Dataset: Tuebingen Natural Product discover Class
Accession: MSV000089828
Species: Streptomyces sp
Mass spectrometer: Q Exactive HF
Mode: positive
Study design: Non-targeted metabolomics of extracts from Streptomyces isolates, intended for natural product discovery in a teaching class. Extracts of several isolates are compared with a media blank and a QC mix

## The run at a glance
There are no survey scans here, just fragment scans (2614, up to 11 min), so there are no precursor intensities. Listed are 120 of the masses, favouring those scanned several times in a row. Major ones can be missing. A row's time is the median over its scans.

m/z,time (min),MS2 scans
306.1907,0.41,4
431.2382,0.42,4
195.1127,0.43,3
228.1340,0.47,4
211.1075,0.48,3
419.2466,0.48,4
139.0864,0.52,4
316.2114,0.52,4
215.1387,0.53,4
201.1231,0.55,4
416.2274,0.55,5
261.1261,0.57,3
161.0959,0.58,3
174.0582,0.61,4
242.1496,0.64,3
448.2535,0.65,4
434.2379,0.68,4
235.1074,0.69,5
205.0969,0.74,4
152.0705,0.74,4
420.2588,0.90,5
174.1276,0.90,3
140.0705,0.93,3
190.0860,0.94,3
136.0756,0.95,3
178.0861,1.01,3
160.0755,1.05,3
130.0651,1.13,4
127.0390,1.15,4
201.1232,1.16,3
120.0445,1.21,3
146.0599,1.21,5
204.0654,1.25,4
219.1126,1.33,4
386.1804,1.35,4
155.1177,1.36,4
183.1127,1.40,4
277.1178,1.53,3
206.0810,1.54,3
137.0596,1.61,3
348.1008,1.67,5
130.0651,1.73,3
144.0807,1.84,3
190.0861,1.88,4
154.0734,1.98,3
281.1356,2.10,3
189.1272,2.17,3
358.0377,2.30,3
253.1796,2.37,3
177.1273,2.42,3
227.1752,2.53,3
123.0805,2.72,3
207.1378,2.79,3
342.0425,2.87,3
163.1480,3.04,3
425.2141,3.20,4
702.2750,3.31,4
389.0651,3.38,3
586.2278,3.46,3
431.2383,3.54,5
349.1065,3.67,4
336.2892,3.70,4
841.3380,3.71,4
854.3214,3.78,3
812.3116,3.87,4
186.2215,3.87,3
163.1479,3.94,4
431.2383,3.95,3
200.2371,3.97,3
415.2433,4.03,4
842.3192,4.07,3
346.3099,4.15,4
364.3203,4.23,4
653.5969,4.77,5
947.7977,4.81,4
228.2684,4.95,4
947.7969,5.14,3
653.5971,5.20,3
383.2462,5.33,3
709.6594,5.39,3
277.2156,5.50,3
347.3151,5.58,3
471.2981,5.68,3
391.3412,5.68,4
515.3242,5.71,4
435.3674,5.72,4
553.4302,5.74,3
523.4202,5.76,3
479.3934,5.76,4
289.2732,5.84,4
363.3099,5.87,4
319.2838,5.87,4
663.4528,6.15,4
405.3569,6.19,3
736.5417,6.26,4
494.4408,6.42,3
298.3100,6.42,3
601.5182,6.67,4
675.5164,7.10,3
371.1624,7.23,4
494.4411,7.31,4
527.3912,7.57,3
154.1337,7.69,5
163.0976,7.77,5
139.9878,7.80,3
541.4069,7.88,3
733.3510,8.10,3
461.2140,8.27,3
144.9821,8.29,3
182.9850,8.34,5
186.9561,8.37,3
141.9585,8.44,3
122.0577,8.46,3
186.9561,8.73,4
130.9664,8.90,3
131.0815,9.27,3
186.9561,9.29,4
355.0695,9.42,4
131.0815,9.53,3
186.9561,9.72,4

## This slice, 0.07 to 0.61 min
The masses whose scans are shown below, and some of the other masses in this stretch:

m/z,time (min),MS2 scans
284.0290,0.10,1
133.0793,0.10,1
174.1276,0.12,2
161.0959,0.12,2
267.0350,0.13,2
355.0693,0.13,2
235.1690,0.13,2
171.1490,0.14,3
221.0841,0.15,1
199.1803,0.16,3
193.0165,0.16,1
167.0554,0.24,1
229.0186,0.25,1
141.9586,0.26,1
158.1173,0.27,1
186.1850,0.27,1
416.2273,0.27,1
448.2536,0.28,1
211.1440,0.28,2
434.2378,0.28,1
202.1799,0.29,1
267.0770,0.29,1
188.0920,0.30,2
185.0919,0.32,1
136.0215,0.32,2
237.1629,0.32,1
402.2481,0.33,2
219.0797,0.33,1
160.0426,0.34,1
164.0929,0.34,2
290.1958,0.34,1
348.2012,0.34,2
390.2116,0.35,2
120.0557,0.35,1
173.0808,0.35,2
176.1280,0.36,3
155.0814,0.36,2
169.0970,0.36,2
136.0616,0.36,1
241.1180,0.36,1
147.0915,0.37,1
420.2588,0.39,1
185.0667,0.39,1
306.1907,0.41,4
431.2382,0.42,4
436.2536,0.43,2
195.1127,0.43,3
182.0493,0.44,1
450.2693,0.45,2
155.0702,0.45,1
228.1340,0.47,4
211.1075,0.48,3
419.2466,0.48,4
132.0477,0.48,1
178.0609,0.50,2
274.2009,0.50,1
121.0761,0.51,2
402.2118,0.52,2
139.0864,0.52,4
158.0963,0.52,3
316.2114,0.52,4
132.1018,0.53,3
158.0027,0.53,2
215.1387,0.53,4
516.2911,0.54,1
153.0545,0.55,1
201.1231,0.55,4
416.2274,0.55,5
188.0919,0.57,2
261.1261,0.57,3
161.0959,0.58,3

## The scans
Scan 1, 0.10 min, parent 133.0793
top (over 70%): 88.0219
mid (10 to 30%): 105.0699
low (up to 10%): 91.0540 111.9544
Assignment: Ion C5H13N2S+, likely [M+H]+ of C5H12N2S; structure open. Confidence 0.99.
Peak assignments:
  88.0219 C3H6NS+ (loss of C2H7N)
Chance of each structure for C5H12N2S [M+H]+:
  Tetramethylthiourea, CN(C)C(=S)N(C)C 0.49
  not listed 0.51

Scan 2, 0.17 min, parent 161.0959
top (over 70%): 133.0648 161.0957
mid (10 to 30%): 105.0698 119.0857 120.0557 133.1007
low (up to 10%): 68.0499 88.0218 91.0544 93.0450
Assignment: Ion formula C11H13O+; adduct and structure open. Confidence 1.00.
Peak assignments:
  91.0544 C7H7+ (loss of C4H6O)
  105.0698 C8H9+ (loss of C3H4O)
  119.0857 C9H11+ (loss of C2H2O)
  133.0648 C9H9O+ (loss of C2H4)
  133.1007 C10H13+ (loss of CO)
  161.0957 C11H13O+ (precursor)
Chance of each structure for C11H14O2 [M+H-H2O]+:
  3-(4-ethylphenyl)propanoic Acid, CCc1ccc(CCC(=O)O)cc1 0.12
  Ethyl 3-phenylpropionate, CCOC(=O)CCc1ccccc1 0.06
  not listed 0.82

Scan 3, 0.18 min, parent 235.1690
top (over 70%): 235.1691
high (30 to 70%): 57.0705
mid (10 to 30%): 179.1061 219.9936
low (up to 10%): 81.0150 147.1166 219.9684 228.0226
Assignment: Ion C15H23O2+, likely [M+H]+ of C15H22O2; structure open. Confidence 0.97.
Peak assignments:
  57.0705 C4H9+
  147.1166 C11H15+ (loss of C4H8O2)
  179.1061 C11H15O2+ (loss of C4H8)
  235.1691 C15H23O2+ (precursor)
Chance of each structure for C15H22O2 [M+H]+:
  3,5-Ditert-butyl-4-hydroxybenzaldehyde, CC(C)(C)c1cc(C=O)cc(C(C)(C)C)c1O 0.49
  3,5-Di-tert-butylsalicylaldehyde, CC(C)(C)c1cc(C=O)c(O)c(C(C)(C)C)c1 0.07
  not listed 0.44

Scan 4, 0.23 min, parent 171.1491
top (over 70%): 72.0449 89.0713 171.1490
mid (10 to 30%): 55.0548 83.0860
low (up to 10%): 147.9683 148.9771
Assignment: Ion C9H19N2O+, likely [M+H]+ of C9H18N2O; structure open. Confidence 0.90.
Peak assignments:
  55.0548 C4H7+
  72.0449 C3H6NO+ (loss of C6H13N)
  83.0860 C6H11+ (loss of C3H8N2O)
  89.0713 C3H9N2O+ (loss of C6H10)
  171.1490 C9H19N2O+ (precursor)
Chance of each structure for C9H18N2O [M+H]+:
  3-Cyclohexyl-1,1-dimethylurea, CN(C)C(=O)NC1CCCCC1 0.28
  not listed 0.72

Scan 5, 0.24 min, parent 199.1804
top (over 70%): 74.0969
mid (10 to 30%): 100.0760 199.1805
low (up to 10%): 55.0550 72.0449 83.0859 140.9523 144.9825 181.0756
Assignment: Ion C11H23N2O+, likely [M+H]+ of C11H22N2O; structure open. Confidence 0.96. Likely class: Organic carbonic acids and derivatives.
Peak assignments:
  72.0449 C3H6NO+
  74.0969 C4H12N+
  83.0859 C6H11+
  100.0760 C5H10NO+ (loss of C6H13N)
  199.1805 C11H23N2O+ (precursor)
Chance of each structure for C11H22N2O [M+H]+:
  3-cyclohexyl-1,1-diethylurea, CCN(CC)C(=O)NC1CCCCC1 0.20
  not listed 0.80

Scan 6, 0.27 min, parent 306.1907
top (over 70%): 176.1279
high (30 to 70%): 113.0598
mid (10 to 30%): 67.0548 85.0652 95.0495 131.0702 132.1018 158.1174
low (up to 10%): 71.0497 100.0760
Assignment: Ion formula C14H28NO6+; adduct and structure open. Confidence 0.99.
Peak assignments:
  67.0548 C5H7+
  71.0497 C4H7O+
  85.0652 C5H9O+
  95.0495 C6H7O+
  100.0760 C5H10NO+
  113.0598 C6H9O2+
  131.0702 C6H11O3+
  132.1018 C6H14NO2+
  158.1174 C8H16NO2+
  176.1279 C8H18NO3+

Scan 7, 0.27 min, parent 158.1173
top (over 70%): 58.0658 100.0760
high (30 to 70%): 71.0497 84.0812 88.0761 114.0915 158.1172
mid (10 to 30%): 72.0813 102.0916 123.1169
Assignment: Ion formula C8H16NO2+; adduct and structure open. Confidence 0.95.
Peak assignments:
  58.0658 C3H8N+
  71.0497 C4H7O+ (loss of C4H9NO)
  72.0813 C4H10N+ (loss of C4H6O2)
  84.0812 C5H10N+ (loss of C3H6O2)
  88.0761 C4H10NO+ (loss of C4H6O)
  100.0760 C5H10NO+ (loss of C3H6O)
  102.0916 C5H12NO+ (loss of C3H4O)
  114.0915 C6H12NO+ (loss of C2H4O)
  158.1172 C8H16NO2+ (precursor)

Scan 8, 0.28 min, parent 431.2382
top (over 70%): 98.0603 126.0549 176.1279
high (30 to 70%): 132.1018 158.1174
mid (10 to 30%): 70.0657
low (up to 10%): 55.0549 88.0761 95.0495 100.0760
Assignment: Ion formula C20H35N2O8+; adduct and structure open. Another ion of the same compound would help confirm this. Confidence 0.93.
Peak assignments:
  55.0549 C4H7+
  70.0657 C4H8N+
  88.0761 C4H10NO+
  95.0495 C6H7O+
  98.0603 C5H8NO+
  100.0760 C5H10NO+
  126.0549 C6H8NO2+
  132.1018 C6H14NO2+
  158.1174 C8H16NO2+
  176.1279 C8H18NO3+

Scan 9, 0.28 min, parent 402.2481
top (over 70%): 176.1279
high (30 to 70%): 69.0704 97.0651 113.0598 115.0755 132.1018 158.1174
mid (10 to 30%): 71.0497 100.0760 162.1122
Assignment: Ion formula C20H36NO7+; adduct and structure open. Confidence 0.96.
Peak assignments:
  69.0704 C5H9+
  71.0497 C4H7O+
  97.0651 C6H9O+
  100.0760 C5H10NO+
  113.0598 C6H9O2+
  115.0755 C6H11O2+
  132.1018 C6H14NO2+
  158.1174 C8H16NO2+
  162.1122 C7H16NO3+
  176.1279 C8H18NO3+

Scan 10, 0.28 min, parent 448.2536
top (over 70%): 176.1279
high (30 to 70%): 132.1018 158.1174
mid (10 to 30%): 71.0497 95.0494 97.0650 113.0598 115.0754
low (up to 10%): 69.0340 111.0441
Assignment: Ion formula C21H38NO9+; adduct and structure open. Confidence 0.92.
Peak assignments:
  69.0340 C4H5O+
  71.0497 C4H7O+
  95.0494 C6H7O+
  97.0650 C6H9O+
  111.0441 C6H7O2+
  113.0598 C6H9O2+
  115.0754 C6H11O2+
  132.1018 C6H14NO2+
  158.1174 C8H16NO2+
  176.1279 C8H18NO3+

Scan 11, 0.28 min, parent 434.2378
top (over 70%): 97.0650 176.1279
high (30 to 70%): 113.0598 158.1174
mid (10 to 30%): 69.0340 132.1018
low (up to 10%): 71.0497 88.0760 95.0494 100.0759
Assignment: Ion formula C20H36NO9+; adduct and structure open. Confidence 0.96. Likely class: Organooxygen compounds.
Peak assignments:
  69.0340 C4H5O+
  71.0497 C4H7O+
  88.0760 C4H10NO+
  95.0494 C6H7O+
  97.0650 C6H9O+
  100.0759 C5H10NO+
  113.0598 C6H9O2+
  132.1018 C6H14NO2+
  158.1174 C8H16NO2+
  176.1279 C8H18NO3+

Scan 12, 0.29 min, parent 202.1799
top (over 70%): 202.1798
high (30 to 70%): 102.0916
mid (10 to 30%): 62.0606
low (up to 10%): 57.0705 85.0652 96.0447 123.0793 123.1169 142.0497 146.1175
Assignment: C11H23NO2, seen as [M+H]+. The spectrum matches 4-Hydroxy-1-(2-hydroxyethyl)-2,2,6,6-tetramethylpiperidine, CC1(C)CC(O)CC(C)(C)N1CCO (MSI level 2).
Peak assignments:
  62.0606 C2H8NO+
  85.0652 C5H9O+
  102.0916 C5H12NO+
  123.1169 C9H15+
  146.1175 C7H16NO2+ (loss of C4H8)
  202.1798 C11H24NO2+ (precursor)

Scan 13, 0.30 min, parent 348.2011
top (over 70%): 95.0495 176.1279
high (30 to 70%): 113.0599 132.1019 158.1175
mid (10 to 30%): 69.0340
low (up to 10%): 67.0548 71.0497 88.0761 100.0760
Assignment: Ion formula C16H30NO7+; adduct and structure open. Confidence 0.98.
Peak assignments:
  67.0548 C5H7+
  69.0340 C4H5O+
  71.0497 C4H7O+
  88.0761 C4H10NO+
  95.0495 C6H7O+
  100.0760 C5H10NO+
  113.0599 C6H9O2+
  132.1019 C6H14NO2+
  158.1175 C8H16NO2+
  176.1279 C8H18NO3+

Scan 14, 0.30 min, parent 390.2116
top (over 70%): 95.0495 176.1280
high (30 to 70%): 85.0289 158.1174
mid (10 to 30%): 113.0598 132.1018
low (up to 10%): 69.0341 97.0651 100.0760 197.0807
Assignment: Ion formula C18H32NO8+; adduct and structure open. Confidence 0.97.
Peak assignments:
  69.0341 C4H5O+
  85.0289 C4H5O2+
  95.0495 C6H7O+
  97.0651 C6H9O+
  100.0760 C5H10NO+
  113.0598 C6H9O2+
  132.1018 C6H14NO2+
  158.1174 C8H16NO2+
  176.1280 C8H18NO3+
  197.0807 C10H13O4+

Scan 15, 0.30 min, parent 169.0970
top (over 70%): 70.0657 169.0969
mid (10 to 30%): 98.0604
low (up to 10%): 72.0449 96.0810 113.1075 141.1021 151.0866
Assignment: Ion formula C8H13N2O2+; adduct and structure open. May be an in-source fragment. Confidence 1.00.
Peak assignments:
  70.0657 C4H8N+ (loss of C4H5NO2)
  72.0449 C3H6NO+ (loss of C5H7NO)
  98.0604 C5H8NO+ (loss of C3H5NO)
  141.1021 C7H13N2O+ (loss of CO)
  169.0969 C8H13N2O2+ (precursor)

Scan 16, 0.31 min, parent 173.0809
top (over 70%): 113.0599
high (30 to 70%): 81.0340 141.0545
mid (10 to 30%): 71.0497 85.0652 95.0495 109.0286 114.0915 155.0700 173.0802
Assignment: Ion C8H13O4+, likely [M+H]+ of C8H12O4; structure open. Confidence 0.85.
Peak assignments:
  71.0497 C4H7O+
  81.0340 C5H5O+ (loss of C3H8O3)
  85.0652 C5H9O+ (loss of C3H4O3)
  95.0495 C6H7O+ (loss of C2H6O3)
  109.0286 C6H5O2+
  113.0599 C6H9O2+ (loss of C2H4O2)
  141.0545 C7H9O3+ (loss of CH4O)
  155.0700 C8H11O3+ (loss of H2O)
  173.0802 C8H13O4+ (precursor)
Chance of each structure for C8H12O4 [M+H]+:
  COC1C=CC(=O)C(C)(OC)O1 (in silico) 0.05
  4,6-dimethoxy-6-methyl-2H-pyran-5-one, COC1=CCOC(C)(OC)C1=O 0.04
  5-hydroxy-2,4-dimethoxy-5-methylcyclopent-2-en-1-one, COC1=CC(OC)C(C)(O)C1=O 0.03
  not listed 0.88

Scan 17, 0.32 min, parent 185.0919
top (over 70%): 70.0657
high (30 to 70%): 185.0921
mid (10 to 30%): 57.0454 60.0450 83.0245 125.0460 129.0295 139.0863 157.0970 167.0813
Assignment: Ion formula C8H13N2O3+; adduct and structure open. Confidence 1.00.
Peak assignments:
  57.0454 C2H5N2+
  60.0450 C2H6NO+
  70.0657 C4H8N+
  83.0245 C3H3N2O+
  129.0295 C4H5N2O3+ (loss of C4H8)
  139.0863 C7H11N2O+ (loss of CH2O2)
  157.0970 C7H13N2O2+ (loss of CO)
  167.0813 C8H11N2O2+ (loss of H2O)
  185.0921 C8H13N2O3+ (precursor)
Chance of each structure for C8H12N2O3 [M+H]+:
  O=C1NC(CO)C(=O)N2CCCC12 0.47
  not listed 0.53

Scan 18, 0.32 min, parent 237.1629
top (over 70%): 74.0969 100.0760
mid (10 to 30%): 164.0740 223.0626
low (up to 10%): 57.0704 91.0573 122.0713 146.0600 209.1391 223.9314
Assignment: Tentative formulas, best first: C10H25N2O2S+ 0.55. Top candidate: [M+H]+ of C10H24N2O2S. If C10H25N2O2S+: assigned ions: 164.0740 C6H14NO2S+, 100.0760 C5H10NO+, 91.0573 C4H11S+, 74.0969 C4H12N+, 57.0704 C4H9+.

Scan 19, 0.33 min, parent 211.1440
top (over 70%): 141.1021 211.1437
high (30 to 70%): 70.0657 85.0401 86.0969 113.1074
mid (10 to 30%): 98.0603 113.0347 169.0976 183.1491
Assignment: Ion formula C11H19N2O2+; adduct and structure open. Confidence 1.00.
Peak assignments:
  70.0657 C4H8N+
  85.0401 C3H5N2O+
  86.0969 C5H12N+
  98.0603 C5H8NO+
  113.0347 C4H5N2O2+ (loss of C7H14)
  113.1074 C6H13N2+ (loss of C5H6O2)
  141.1021 C7H13N2O+ (loss of C4H6O)
  169.0976 C8H13N2O2+ (loss of C3H6)
  183.1491 C10H19N2O+ (loss of CO)
  211.1437 C11H19N2O2+ (precursor)

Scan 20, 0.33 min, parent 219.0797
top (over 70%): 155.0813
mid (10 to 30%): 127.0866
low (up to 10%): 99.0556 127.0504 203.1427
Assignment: Ion C8H15N2O3S+, likely [M+H]+ of C8H14N2O3S; structure open. Confidence 0.98.
Peak assignments:
  99.0556 C4H7N2O+
  127.0866 C6H11N2O+ (loss of C2H4O2S)
  155.0813 C7H11N2O2+ (loss of CH4OS)
Chance of each structure for C8H14N2O3S [M+H]+:
  CC1NC(=O)C(CC[S+](C)[O-])NC1=O (in silico) 0.10
  not listed 0.90

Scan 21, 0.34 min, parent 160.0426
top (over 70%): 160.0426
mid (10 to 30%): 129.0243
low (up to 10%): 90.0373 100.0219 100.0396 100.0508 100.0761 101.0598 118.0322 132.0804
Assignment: Losses from the precursor: C2H4O2 to 100.0219. Tentative formulas, best first: C6H10NO2S+ 0.79. If C6H10NO2S+: assigned product ions: 118.0322 C4H8NOS+, 101.0598 C5H9O2+, 100.0761 C5H10NO+, 100.0396 C4H6NO2+, 100.0219 C4H6NS+, 90.0373 C3H8NS+.

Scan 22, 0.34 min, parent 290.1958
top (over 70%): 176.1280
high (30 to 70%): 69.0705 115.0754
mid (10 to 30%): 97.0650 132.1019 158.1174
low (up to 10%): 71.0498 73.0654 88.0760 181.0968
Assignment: Ion formula C14H28NO5+; adduct and structure open. Confidence 0.98.
Peak assignments:
  69.0705 C5H9+
  71.0498 C4H7O+
  73.0654 C4H9O+
  88.0760 C4H10NO+
  97.0650 C6H9O+
  115.0754 C6H11O2+
  132.1019 C6H14NO2+
  158.1174 C8H16NO2+
  176.1280 C8H18NO3+

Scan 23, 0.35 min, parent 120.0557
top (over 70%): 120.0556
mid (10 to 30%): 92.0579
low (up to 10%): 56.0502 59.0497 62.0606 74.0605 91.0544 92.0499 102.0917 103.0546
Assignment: Ion formula probably C6H6N3+. This spectrum alone may not be enough to confirm it.

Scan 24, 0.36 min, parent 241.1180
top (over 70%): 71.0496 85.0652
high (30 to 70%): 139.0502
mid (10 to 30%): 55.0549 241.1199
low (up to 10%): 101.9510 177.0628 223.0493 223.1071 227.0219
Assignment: Ion formula C11H17N2O4+; adduct and structure open. Confidence 0.97.
Peak assignments:
  55.0549 C4H7+
  71.0496 C4H7O+
  85.0652 C5H9O+
  139.0502 C6H7N2O2+
  223.1071 C11H15N2O3+ (loss of H2O)
  241.1199 C11H17N2O4+ (precursor)
Chance of each structure for C11H16N2O4 [M+H]+:
  C=Cc1cn(CCC(CO)CO)c(=O)[nH]c1=O 0.12
  COCC(O)CCNC(=O)c1cccc(=O)[nH]1 0.04
  not listed 0.84

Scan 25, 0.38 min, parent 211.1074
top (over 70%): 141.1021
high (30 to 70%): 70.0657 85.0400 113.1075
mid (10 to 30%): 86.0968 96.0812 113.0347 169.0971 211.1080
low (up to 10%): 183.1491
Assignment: Ion formula C10H15N2O3+; adduct and structure open. Confidence 0.99.
Peak assignments:
  70.0657 C4H8N+
  85.0400 C3H5N2O+
  86.0968 C5H12N+
  96.0812 C6H10N+
  113.0347 C4H5N2O2+ (loss of C6H10O)
  113.1075 C6H13N2+ (loss of C4H2O3)
  141.1021 C7H13N2O+ (loss of C3H2O2)
  169.0971 C8H13N2O2+ (loss of C2H2O)
  211.1080 C10H15N2O3+ (precursor)

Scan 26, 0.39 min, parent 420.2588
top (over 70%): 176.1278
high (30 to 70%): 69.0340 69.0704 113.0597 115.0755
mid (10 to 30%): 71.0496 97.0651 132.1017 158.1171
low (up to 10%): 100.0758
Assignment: Ion formula C20H38NO8+; adduct and structure open. Confidence 0.96.
Peak assignments:
  69.0340 C4H5O+
  69.0704 C5H9+
  71.0496 C4H7O+
  97.0651 C6H9O+
  100.0758 C5H10NO+
  113.0597 C6H9O2+
  115.0755 C6H11O2+
  132.1017 C6H14NO2+
  158.1171 C8H16NO2+
  176.1278 C8H18NO3+

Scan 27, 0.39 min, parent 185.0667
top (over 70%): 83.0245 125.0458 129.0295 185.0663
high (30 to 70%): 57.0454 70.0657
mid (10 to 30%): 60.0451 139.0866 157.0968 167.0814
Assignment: Ion formula probably C6H9N4O3+. Confidence 0.59.
Peak assignments:
  57.0454 C2H5N2+
  60.0451 C2H6NO+
  70.0657 C4H8N+
  83.0245 C3H3N2O+
  125.0458 C4H5N4O+ (loss of C2H4O2)
  129.0295 C4H5N2O3+ (loss of C2H4N2)
  185.0663 C6H9N4O3+ (precursor)

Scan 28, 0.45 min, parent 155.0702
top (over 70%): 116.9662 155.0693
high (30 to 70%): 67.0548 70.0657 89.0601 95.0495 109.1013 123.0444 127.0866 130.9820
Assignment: Losses from the precursor: CH4O to 123.0444, C2H4O2 to 95.0495. By mass alone: 123.0444 C7H7O2+, 95.0495 C6H7O+, 89.0601 C4H9O2+, 67.0548 C5H7+.

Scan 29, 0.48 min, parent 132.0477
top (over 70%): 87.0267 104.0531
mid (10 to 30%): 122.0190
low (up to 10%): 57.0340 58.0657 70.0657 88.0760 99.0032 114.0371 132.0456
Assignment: Ion formula C5H10NOS+; adduct and structure open. Confidence 1.00.
Peak assignments:
  57.0340 C3H5O+ (loss of C2H5NS)
  58.0657 C3H8N+ (loss of C2H2OS)
  70.0657 C4H8N+ (loss of CH2OS)
  87.0267 C4H7S+ (loss of CH3NO)
  88.0760 C4H10NO+ (loss of CS)
  104.0531 C4H10NS+ (loss of CO)
  114.0371 C5H8NS+ (loss of H2O)

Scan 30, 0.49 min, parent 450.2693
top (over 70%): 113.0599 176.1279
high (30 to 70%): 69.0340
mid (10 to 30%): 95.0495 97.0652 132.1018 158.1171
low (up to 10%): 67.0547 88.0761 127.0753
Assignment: Ion formula C21H40NO9+; adduct and structure open. Confidence 0.98.
Peak assignments:
  67.0547 C5H7+
  69.0340 C4H5O+
  88.0761 C4H10NO+
  95.0495 C6H7O+
  97.0652 C6H9O+
  113.0599 C6H9O2+
  127.0753 C7H11O2+
  132.1018 C6H14NO2+
  158.1171 C8H16NO2+
  176.1279 C8H18NO3+

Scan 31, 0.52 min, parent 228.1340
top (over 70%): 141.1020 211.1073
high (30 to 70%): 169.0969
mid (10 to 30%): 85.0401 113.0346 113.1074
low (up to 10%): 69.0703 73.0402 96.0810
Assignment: Ion C10H18N3O3+, likely [M+H]+ of C10H17N3O3; structure open. Confidence 0.90. Likely class: Carboxylic acids and derivatives.
Peak assignments:
  85.0401 C3H5N2O+
  96.0810 C6H10N+
  113.0346 C4H5N2O2+
  113.1074 C6H13N2+
  141.1020 C7H13N2O+ (loss of C3H5NO2)
  169.0969 C8H13N2O2+ (loss of C2H5NO)
  211.1073 C10H15N2O3+ (loss of NH3)
Chance of each structure for C10H17N3O3 [M+H]+:
  Cordycedipeptide A, CCC(C)C1NC(=O)C(CC(N)=O)NC1=O 0.39
  CC(C)CC1NC(=O)C(CC(N)=O)NC1=O 0.20
  not listed 0.41

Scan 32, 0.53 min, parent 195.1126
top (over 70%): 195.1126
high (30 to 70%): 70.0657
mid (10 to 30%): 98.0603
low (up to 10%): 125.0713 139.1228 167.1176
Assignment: [M+H]+ of C10H14N2O2; probably O=C1C2CCCN2C(=O)C2CCCN12 or a near isomer. Confidence 0.74.
Peak assignments:
  70.0657 C4H8N+
  98.0603 C5H8NO+ (loss of C5H7NO)
  125.0713 C6H9N2O+ (loss of C4H6O)
  167.1176 C9H15N2O+ (loss of CO)
  195.1126 C10H15N2O2+ (precursor)

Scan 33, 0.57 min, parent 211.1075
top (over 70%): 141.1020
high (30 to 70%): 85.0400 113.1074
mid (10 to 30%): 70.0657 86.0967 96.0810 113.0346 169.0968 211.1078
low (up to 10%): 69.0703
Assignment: Comes out with scan 31, and the two masses fit one molecule, C10H17N3O3, as [M+H]+ there and [M+H-NH3]+ here. So this ion is probably C10H15N2O3+.
Peak assignments:
  69.0703 C5H9+
  70.0657 C4H8N+
  85.0400 C3H5N2O+
  86.0967 C5H12N+
  96.0810 C6H10N+
  113.0346 C4H5N2O2+ (loss of C6H10O)
  113.1074 C6H13N2+ (loss of C4H2O3)
  141.1020 C7H13N2O+ (loss of C3H2O2)
  169.0968 C8H13N2O2+ (loss of C2H2O)
  211.1078 C10H15N2O3+ (precursor)
Chance of each structure for C10H14N2O3 [M+H]+:
  1-acetyl-3-(2-methylpropylidene)piperazine-2,5-dione, CC(=O)N1CC(=O)NC(=CC(C)C)C1=O 0.16
  not listed 0.84

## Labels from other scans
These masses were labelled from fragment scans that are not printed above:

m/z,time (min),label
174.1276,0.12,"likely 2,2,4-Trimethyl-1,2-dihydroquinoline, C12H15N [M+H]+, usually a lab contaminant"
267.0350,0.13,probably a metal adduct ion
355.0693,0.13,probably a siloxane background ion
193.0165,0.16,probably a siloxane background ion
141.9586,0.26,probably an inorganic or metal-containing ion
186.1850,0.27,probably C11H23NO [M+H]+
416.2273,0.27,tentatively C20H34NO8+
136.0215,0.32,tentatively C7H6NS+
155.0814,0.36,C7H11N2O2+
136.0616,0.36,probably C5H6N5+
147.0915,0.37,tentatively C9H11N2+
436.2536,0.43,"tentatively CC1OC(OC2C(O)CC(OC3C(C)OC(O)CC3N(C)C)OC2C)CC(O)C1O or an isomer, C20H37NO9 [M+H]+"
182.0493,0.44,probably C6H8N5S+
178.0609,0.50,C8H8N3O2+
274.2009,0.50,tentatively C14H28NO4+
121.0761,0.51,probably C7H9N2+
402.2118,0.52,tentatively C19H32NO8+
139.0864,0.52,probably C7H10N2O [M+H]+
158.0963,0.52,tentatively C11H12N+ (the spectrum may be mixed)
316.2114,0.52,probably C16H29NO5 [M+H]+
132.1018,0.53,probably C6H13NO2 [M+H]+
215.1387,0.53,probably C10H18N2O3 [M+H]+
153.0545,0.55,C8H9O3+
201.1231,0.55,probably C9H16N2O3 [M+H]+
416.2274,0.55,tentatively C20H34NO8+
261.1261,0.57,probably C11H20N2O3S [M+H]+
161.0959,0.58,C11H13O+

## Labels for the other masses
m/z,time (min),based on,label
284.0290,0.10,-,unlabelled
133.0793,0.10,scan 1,probably C5H12N2S [M+H]+
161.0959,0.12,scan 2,C11H13O+
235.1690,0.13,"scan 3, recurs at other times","probably C15H22O2 [M+H]+ (perhaps background, or a peak's tail)"
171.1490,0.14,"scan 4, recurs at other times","probably C9H18N2O [M+H]+ (perhaps background, or a peak's tail)"
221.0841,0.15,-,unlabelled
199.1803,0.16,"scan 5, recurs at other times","probably C11H22N2O [M+H]+ (perhaps background, or a peak's tail)"
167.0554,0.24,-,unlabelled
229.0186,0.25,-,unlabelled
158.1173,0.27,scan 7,C8H16NO2+
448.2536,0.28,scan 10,C21H38NO9+
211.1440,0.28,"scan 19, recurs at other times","C11H19N2O2+ (perhaps background, or a peak's tail)"
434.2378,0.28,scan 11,C20H36NO9+
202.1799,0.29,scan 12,"putatively 4-Hydroxy-1-(2-hydroxyethyl)-2,2,6,6-tetramethylpiperidine, C11H23NO2 [M+H]+, usually a lab contaminant"
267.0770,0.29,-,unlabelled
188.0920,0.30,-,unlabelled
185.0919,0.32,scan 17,C8H13N2O3+
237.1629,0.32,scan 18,unlabelled
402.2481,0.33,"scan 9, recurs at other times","C20H36NO7+ (perhaps background, or a peak's tail)"
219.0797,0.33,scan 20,probably C8H14N2O3S [M+H]+
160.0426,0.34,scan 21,unlabelled
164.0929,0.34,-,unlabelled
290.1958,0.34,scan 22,C14H28NO5+
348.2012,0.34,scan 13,C16H30NO7+
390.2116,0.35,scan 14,C18H32NO8+
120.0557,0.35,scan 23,tentatively C6H6N3+
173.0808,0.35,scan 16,probably C8H12O4 [M+H]+
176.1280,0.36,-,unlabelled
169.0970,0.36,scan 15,C8H13N2O2+
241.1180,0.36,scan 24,C11H17N2O4+
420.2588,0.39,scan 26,C20H38NO8+
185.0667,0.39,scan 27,tentatively C6H9N4O3+
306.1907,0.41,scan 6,C14H28NO6+
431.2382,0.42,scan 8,probably C20H35N2O8+
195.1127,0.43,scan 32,"likely O=C1C2CCCN2C(=O)C2CCCN12 or an isomer, C10H14N2O2 [M+H]+"
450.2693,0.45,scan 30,C21H40NO9+
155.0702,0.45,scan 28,unlabelled
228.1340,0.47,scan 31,probably C10H17N3O3 [M+H]+
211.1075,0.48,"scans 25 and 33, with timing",probably [M+H-NH3]+ of the molecule that gives 228.1340 (C10H17N3O3)
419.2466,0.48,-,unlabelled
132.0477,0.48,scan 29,C5H10NOS+
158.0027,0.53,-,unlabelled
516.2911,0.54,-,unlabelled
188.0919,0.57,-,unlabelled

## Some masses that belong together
- At 0.47 min, 2 masses probably come from one molecule, C10H17N3O3: 228.1340 [M+H]+ and 211.1075 [M+H-NH3]+.